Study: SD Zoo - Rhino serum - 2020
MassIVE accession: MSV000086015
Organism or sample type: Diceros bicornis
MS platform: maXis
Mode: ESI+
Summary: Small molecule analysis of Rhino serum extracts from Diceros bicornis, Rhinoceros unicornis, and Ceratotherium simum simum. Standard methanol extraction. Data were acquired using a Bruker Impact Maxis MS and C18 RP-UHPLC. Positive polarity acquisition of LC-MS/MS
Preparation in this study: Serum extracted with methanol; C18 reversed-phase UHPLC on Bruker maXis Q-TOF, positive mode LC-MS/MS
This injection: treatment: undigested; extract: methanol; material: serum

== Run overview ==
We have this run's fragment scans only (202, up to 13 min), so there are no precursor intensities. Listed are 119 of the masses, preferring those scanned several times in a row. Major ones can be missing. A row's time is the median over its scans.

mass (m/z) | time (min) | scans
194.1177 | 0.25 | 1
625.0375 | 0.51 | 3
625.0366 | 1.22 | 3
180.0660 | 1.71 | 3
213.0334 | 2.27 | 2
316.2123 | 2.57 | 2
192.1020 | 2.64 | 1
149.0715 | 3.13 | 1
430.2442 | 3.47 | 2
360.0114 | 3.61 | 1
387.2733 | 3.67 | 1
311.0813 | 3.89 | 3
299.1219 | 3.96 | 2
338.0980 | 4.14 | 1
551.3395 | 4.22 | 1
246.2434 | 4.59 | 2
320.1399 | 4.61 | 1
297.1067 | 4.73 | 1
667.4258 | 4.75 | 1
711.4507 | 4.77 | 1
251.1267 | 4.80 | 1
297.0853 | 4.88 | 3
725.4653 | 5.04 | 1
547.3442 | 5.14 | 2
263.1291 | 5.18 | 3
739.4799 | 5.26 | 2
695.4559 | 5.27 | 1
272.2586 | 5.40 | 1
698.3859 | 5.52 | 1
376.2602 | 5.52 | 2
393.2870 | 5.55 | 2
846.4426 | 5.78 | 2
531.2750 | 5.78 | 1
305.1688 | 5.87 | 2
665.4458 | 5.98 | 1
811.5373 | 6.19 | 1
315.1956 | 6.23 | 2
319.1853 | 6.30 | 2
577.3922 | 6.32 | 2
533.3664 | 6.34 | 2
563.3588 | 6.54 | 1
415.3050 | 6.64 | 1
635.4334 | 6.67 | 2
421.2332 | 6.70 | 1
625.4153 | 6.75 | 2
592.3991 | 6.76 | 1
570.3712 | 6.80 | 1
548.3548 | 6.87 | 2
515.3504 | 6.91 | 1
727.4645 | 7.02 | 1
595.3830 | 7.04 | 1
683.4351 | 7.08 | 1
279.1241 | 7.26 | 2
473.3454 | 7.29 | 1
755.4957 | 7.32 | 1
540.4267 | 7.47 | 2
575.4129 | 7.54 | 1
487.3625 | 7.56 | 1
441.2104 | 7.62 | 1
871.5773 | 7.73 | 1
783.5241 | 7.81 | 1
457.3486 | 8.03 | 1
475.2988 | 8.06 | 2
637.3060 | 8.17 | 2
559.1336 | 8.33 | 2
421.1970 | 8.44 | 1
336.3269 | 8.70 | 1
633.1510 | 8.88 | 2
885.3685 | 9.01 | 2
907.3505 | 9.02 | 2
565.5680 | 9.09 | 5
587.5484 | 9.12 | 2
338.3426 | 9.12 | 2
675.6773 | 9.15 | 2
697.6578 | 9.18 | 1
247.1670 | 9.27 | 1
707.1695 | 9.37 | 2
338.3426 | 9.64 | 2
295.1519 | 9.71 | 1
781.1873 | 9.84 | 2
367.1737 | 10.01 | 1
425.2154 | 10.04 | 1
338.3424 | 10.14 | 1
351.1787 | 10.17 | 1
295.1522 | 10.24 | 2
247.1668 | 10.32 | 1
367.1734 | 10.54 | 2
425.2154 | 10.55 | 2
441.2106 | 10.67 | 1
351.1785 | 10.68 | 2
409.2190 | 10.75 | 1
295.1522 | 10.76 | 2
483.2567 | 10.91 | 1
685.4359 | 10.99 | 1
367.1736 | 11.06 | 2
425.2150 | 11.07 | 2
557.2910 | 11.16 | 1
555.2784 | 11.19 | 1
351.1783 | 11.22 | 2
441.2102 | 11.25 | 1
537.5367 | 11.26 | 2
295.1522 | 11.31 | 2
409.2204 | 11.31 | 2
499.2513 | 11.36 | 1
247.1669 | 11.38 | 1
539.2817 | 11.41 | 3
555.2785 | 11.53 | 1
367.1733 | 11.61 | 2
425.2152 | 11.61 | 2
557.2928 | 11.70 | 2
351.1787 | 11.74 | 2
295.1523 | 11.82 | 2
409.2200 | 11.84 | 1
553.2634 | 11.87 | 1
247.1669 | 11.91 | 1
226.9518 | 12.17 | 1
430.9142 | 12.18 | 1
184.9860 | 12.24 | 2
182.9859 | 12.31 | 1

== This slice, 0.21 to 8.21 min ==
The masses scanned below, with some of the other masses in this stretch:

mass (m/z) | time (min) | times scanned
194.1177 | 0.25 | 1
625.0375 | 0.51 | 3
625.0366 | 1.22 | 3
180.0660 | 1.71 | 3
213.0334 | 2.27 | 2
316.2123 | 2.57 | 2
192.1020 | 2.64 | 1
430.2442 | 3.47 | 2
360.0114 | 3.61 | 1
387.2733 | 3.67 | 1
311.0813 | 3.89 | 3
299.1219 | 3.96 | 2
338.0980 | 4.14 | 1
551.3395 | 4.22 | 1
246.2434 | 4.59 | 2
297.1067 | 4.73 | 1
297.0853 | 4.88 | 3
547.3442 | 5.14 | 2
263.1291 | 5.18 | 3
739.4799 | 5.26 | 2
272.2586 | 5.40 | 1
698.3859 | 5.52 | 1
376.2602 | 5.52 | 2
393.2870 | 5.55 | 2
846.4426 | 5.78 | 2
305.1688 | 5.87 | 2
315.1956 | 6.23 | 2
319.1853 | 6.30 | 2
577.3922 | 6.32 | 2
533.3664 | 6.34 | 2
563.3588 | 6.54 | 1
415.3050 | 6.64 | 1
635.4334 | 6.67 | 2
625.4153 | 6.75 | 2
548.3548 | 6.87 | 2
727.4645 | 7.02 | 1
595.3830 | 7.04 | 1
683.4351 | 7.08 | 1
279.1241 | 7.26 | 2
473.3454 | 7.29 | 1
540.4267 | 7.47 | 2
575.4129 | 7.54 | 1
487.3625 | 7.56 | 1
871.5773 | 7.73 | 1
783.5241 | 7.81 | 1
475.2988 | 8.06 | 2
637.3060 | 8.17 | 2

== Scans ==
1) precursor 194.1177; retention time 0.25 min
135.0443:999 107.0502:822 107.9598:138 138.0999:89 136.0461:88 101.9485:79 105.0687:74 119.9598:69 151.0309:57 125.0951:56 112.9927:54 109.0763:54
Ion formula probably C11H16NO2+. The call may need more than this one scan.
Peak assignments: 107.0502 C7H7O+ (loss of C4H9NO); 135.0443 C8H7O2+ (loss of C3H9N)

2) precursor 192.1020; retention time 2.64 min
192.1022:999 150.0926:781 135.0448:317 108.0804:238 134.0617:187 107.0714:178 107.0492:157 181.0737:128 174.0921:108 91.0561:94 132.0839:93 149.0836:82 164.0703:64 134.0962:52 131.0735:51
The ion is C11H14NO2+.
Peak assignments: 107.0492 C7H7O+ (loss of C4H7NO); 108.0804 C7H10N+ (loss of C4H4O2); 134.0962 C9H12N+ (loss of C2H2O2); 135.0448 C8H7O2+ (loss of C3H7N); 149.0836 C9H11NO+•; 150.0926 C9H12NO+ (loss of C2H2O); 164.0703 C9H10NO2+ (loss of C2H4); 174.0921 C11H12NO+ (loss of H2O); 192.1022 C11H14NO2+ precursor

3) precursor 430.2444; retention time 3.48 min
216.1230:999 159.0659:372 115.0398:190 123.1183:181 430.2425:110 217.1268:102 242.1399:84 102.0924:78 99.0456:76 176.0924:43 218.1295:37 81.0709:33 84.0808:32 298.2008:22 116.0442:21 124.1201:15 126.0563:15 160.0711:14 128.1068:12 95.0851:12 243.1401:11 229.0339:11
[M+H]+ of C21H35NO8, probably COC(=O)CCC(=O)OCCN1C(C)(C)CC(OC(=O)CCC(=O)OC)CC1(C)C. Likely class: Carboxylic acids and derivatives.
Candidates for C21H35NO8 [M+H]+, with the chance of each: COC(=O)CCC(=O)OCCN1C(C)(C)CC(OC(=O)CCC(=O)OC)CC1(C)C (78%); other (22%)
Peak assignments: 102.0924 C5H12NO+; 115.0398 C5H7O3+; 159.0659 C7H11O4+; 176.0924 C7H14NO4+; 216.1230 C10H18NO4+; 242.1399 C12H20NO4+ (loss of C9H16O4); 430.2425 C21H36NO8+ precursor

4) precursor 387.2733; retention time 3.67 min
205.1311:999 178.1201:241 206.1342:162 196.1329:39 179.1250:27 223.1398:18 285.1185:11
The ion is C20H36N4NaO2+.
Peak assignments: 178.1201 C9H17NNaO+; 205.1311 C10H18N2NaO+ (loss of C10H18N2O)

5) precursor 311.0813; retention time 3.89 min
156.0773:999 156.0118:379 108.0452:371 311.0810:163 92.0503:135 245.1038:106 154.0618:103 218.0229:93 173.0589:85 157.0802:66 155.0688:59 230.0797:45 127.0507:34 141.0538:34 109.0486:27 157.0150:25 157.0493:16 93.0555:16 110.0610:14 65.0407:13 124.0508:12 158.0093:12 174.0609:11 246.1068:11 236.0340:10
[M+H]+ of C12H14N4O4S, probably Sulfadimethoxine, COc1cc(NS(=O)(=O)c2ccc(N)cc2)nc(OC)n1. Likely class: Benzene and substituted derivatives.
Candidates for C12H14N4O4S [M+H]+, with the chance of each: Sulfadimethoxine, COc1cc(NS(=O)(=O)c2ccc(N)cc2)nc(OC)n1 (79%); sulphamoprine, COc1cc(OC)nc(NS(=O)(=O)c2ccc(N)cc2)n1 (9%); Sulfadoxine, COc1ncnc(NS(=O)(=O)c2ccc(N)cc2)c1OC (5%); other (7%)
Peak assignments: 92.0503 C6H6N+; 108.0452 C6H6NO+; 154.0618 C6H8N3O2+ (loss of C6H7NO2S); 156.0118 C6H6NO2S+ (loss of C6H9N3O2); 156.0773 C6H10N3O2+ (loss of C6H5NO2S); 218.0229 C6H8N3O4S+ (loss of C6H7N); 245.1038 C12H13N4O2+ (loss of H2O2S); 311.0810 C12H15N4O4S+ precursor

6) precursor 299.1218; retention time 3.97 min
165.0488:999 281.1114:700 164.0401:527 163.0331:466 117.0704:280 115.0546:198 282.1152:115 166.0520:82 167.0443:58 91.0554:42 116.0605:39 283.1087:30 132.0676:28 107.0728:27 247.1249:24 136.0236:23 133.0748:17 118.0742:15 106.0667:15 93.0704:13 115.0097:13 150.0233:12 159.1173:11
Tentatively Cc1ccc2nc(SCC(C)(O)c3ccccc3)[nH]c2c1 (C17H18N2OS, [M+H]+). Likely class: Benzimidazoles.
Candidates for C17H18N2OS [M+H]+, with the chance of each: Cc1ccc2nc(SCC(C)(O)c3ccccc3)[nH]c2c1 (64%); other (36%)
Peak assignments: 91.0554 C7H7+; 115.0546 C9H7+ (loss of C8H12N2OS); 117.0704 C9H9+ (loss of C8H10N2OS); 163.0331 C8H7N2S+ (loss of C9H12O); 164.0401 C8H8N2S+•; 165.0488 C8H9N2S+ (loss of C9H10O); 281.1114 C17H17N2S+ (loss of H2O)

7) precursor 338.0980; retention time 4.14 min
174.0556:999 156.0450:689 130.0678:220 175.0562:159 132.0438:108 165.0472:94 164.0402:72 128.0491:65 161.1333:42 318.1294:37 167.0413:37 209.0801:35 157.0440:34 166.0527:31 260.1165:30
Level 4: C15H16FN3O3S | [M+H]+.
Peak assignments: 128.0491 C9H6N+; 130.0678 C6H12NS+; 132.0438 C8H6NO+; 161.1333 C12H17+ (loss of C3FN3O3S); 165.0472 C8H9N2S+ (loss of C7H8FNO3)

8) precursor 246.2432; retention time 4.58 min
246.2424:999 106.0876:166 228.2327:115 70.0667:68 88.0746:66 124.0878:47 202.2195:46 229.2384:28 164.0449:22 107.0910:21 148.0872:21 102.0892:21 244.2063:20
The ion is C14H32NO2+. This scan alone may not settle the call.

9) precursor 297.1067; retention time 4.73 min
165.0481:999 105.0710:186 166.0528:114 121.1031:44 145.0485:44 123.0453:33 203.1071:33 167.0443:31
Ion formula probably C17H17N2OS+.
Peak assignments: 105.0710 C8H9+ (loss of C9H8N2OS); 165.0481 C8H9N2S+ (loss of C9H8O)

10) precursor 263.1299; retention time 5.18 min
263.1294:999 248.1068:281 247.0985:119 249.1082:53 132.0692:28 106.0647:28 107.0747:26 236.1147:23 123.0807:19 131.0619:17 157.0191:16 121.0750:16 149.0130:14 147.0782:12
Ion formula probably C15H19O4+. This scan alone may not settle the call.

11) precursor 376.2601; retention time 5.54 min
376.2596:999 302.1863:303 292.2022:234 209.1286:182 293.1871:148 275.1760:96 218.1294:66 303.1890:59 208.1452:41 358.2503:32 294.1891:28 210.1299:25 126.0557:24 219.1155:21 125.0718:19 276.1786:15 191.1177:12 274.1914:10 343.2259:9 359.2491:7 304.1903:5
[M+H]+ of C21H33N3O3, probably CC(C)(C)C(=O)Nc1cc(NC(=O)C(C)(C)C)cc(NC(=O)C(C)(C)C)c1.
Candidates for C21H33N3O3 [M+H]+, with the chance of each: CC(C)(C)C(=O)Nc1cc(NC(=O)C(C)(C)C)cc(NC(=O)C(C)(C)C)c1 (71%); other (29%)
Peak assignments: 125.0718 C6H9N2O+; 126.0557 C6H8NO2+; 208.1452 C11H18N3O+ (loss of C10H16O2); 209.1286 C11H17N2O2+ (loss of C10H17NO); 218.1294 C12H16N3O+ (loss of C9H18O2); 275.1760 C16H23N2O2+ (loss of C5H11NO); 292.2022 C16H26N3O2+ (loss of C5H8O); 293.1871 C16H25N2O3+ (loss of C5H9N); 302.1863 C17H24N3O2+ (loss of C4H10O); 358.2503 C21H32N3O2+ (loss of H2O); 376.2596 C21H34N3O3+ precursor

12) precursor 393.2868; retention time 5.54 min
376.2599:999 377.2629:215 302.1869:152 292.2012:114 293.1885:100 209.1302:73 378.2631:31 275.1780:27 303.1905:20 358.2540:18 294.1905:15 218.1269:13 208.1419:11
Comes out with scan 11, and together they fit one molecule, C21H33N3O3, as [M+H]+ there and [M+NH4]+ here. Tentatively CC(C)(C)C(=O)Nc1cc(NC(=O)C(C)(C)C)cc(NC(=O)C(C)(C)C)c1 (C21H33N3O3, [M+NH4]+). Likely class: Benzene and substituted derivatives.
Candidates for C21H33N3O3 [M+NH4]+, with the chance of each: CC(C)(C)C(=O)Nc1cc(NC(=O)C(C)(C)C)cc(NC(=O)C(C)(C)C)c1 (67%); N-[3,5-bis(2-methylbutanoylamino)phenyl]-2-methylbutanamide, CCC(C)C(=O)Nc1cc(NC(=O)C(C)CC)cc(NC(=O)C(C)CC)c1 (5%); other (28%)
Peak assignments: 292.2012 C16H26N3O2+ (loss of C5H11NO); 293.1885 C19H23N3+•; 302.1869 C19H26O3+•; 376.2599 C21H34N3O3+ (loss of NH3)

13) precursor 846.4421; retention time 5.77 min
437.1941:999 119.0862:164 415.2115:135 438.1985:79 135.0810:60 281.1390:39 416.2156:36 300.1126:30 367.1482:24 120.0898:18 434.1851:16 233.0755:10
By mass alone: 135.0810 C9H11O+, 119.0862 C9H11+.

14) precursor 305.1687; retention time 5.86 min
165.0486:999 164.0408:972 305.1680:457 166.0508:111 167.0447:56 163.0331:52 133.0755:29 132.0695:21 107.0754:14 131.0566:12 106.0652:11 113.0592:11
Ranked ion formulas (unconfirmed): C17H25N2OS+ 0.49.

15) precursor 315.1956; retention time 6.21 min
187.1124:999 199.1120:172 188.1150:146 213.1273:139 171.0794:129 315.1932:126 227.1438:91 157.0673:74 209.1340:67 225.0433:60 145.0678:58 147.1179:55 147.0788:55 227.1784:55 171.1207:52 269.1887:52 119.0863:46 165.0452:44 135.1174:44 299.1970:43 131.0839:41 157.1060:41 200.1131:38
Putatively 1,4a-dimethyl-9-oxo-7-propan-2-yl-3,4,10,10a-tetrahydro-2H-phenanthrene-1-carboxylic acid (C20H26O3, [M+H]+): CC(C)c1ccc2c(c1)C(=O)CC1C(C)(C(=O)O)CCCC21C.
Peak assignments: 147.1179 C11H15+ (loss of C9H12O3); 187.1124 C13H15O+ (loss of C7H12O2); 199.1120 C14H15O+ (loss of C6H12O2); 209.1340 C16H17+ (loss of C4H10O3); 213.1273 C15H17O+ (loss of C5H10O2); 227.1438 C16H19O+ (loss of C4H8O2); 227.1784 C17H23+ (loss of C3H4O3); 269.1887 C19H25O+ (loss of CH2O2); 315.1932 C20H27O3+ precursor

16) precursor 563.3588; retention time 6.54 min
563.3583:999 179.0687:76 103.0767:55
Ion formula probably C32H51O8+. This scan alone may not settle the call.

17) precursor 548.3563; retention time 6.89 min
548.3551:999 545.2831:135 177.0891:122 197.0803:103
Ion formula probably C24H55NO10P+. This scan alone may not settle the call.

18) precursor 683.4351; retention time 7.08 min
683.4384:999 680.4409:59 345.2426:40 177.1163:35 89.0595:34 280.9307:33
Ion formula probably C35H64NaO11+.

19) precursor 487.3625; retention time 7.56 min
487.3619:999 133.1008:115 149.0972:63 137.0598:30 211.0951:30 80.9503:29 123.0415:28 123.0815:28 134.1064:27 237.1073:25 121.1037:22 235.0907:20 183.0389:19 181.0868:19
By mass alone: 149.0972 C10H13O+, 133.1008 C10H13+, 123.0815 C8H11O+.

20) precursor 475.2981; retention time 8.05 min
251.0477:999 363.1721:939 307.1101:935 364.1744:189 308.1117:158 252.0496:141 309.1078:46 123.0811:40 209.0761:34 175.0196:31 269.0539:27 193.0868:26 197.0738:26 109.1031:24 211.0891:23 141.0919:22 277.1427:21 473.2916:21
Ion C28H44O4P+, likely [M+H]+ of C28H43O4P; structure open. Likely class: Organic phosphoric acids and derivatives.
Peak assignments: 123.0811 C8H11O+; 251.0477 C12H12O4P+; 307.1101 C16H20O4P+ (loss of C12H24); 363.1721 C20H28O4P+ (loss of C8H16)

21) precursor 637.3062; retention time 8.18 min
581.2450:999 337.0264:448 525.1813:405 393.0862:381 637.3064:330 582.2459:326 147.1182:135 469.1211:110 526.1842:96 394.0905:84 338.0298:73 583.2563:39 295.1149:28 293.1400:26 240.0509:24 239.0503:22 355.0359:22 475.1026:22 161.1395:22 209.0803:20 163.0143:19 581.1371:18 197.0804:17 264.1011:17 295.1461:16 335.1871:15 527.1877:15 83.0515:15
Ion formula probably C33H51O8P2+.
Candidates for C33H50O8P2 [M+H]+, with the chance of each: CC(C)(C)c1ccc(OP2(=O)OCC3(CO2)COP(=O)(Oc2ccc(C(C)(C)C)cc2C(C)(C)C)OC3)c(C(C)(C)C)c1 (47%); other (53%)
Peak assignments: 337.0264 C18H10O5P+; 393.0862 C15H23O8P2+; 469.1211 C21H27O8P2+ (loss of C12H24); 525.1813 C25H35O8P2+ (loss of C8H16); 581.2450 C29H43O8P2+ (loss of C4H8); 637.3064 C33H51O8P2+ precursor

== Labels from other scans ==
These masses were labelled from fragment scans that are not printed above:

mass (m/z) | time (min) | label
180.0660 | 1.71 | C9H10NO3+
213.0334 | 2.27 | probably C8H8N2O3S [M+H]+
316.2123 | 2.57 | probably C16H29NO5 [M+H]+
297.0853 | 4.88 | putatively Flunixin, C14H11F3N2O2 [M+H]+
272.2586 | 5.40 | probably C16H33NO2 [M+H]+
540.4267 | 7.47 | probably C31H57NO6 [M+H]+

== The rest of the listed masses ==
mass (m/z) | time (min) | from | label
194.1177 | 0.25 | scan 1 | tentatively C11H16NO2+
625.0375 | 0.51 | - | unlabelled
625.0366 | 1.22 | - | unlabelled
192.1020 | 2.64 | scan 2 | C11H14NO2+
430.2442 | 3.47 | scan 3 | likely COC(=O)CCC(=O)OCCN1C(C)(C)CC(OC(=O)CCC(=O)OC)CC1(C)C, C21H35NO8 [M+H]+, usually a lab contaminant
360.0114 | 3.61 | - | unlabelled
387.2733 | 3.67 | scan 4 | C20H36N4NaO2+
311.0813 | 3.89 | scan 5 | likely Sulfadimethoxine, C12H14N4O4S [M+H]+, often an added standard
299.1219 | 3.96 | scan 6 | tentatively Cc1ccc2nc(SCC(C)(O)c3ccccc3)[nH]c2c1, C17H18N2OS [M+H]+
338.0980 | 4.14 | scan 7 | probably C15H16FN3O3S [M+H]+
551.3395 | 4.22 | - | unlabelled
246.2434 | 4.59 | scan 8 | probably C14H32NO2+
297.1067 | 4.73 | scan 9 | tentatively C17H17N2OS+
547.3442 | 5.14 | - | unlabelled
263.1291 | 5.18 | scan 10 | tentatively C15H19O4+
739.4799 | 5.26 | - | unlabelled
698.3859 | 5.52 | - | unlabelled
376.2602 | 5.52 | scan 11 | likely CC(C)(C)C(=O)Nc1cc(NC(=O)C(C)(C)C)cc(NC(=O)C(C)(C)C)c1, C21H33N3O3 [M+H]+, usually a lab contaminant
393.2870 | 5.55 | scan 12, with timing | probably [M+NH4]+ of the molecule that gives 376.2602 (C21H33N3O3), usually a lab contaminant
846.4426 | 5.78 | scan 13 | unlabelled
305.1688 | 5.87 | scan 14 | unlabelled
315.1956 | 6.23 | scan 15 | putatively 1,4a-dimethyl-9-oxo-7-propan-2-yl-3,4,10,10a-tetrahydro-2H-phenanthrene-1-carboxylic acid, C20H26O3 [M+H]+
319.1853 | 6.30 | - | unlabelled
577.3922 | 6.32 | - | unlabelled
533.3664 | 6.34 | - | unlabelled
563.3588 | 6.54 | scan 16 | tentatively C32H51O8+
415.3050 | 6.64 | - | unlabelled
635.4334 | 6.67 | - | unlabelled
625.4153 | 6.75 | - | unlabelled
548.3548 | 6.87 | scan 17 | tentatively C24H55NO10P+
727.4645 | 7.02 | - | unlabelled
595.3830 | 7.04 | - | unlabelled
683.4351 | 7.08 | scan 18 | tentatively C35H64NaO11+
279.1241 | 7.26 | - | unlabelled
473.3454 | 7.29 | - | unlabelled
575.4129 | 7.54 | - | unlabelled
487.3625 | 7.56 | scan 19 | unlabelled
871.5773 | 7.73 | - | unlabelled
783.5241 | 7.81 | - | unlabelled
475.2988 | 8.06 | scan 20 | probably C28H43O4P [M+H]+
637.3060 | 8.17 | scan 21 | tentatively C33H51O8P2+

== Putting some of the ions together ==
- At 5.52 min, 2 masses probably come from one molecule, likely CC(C)(C)C(=O)Nc1cc(NC(=O)C(C)(C)C)cc(NC(=O)C(C)(C)C)c1 (C21H33N3O3), usually a lab contaminant: 376.2602 [M+H]+ and 393.2870 [M+NH4]+.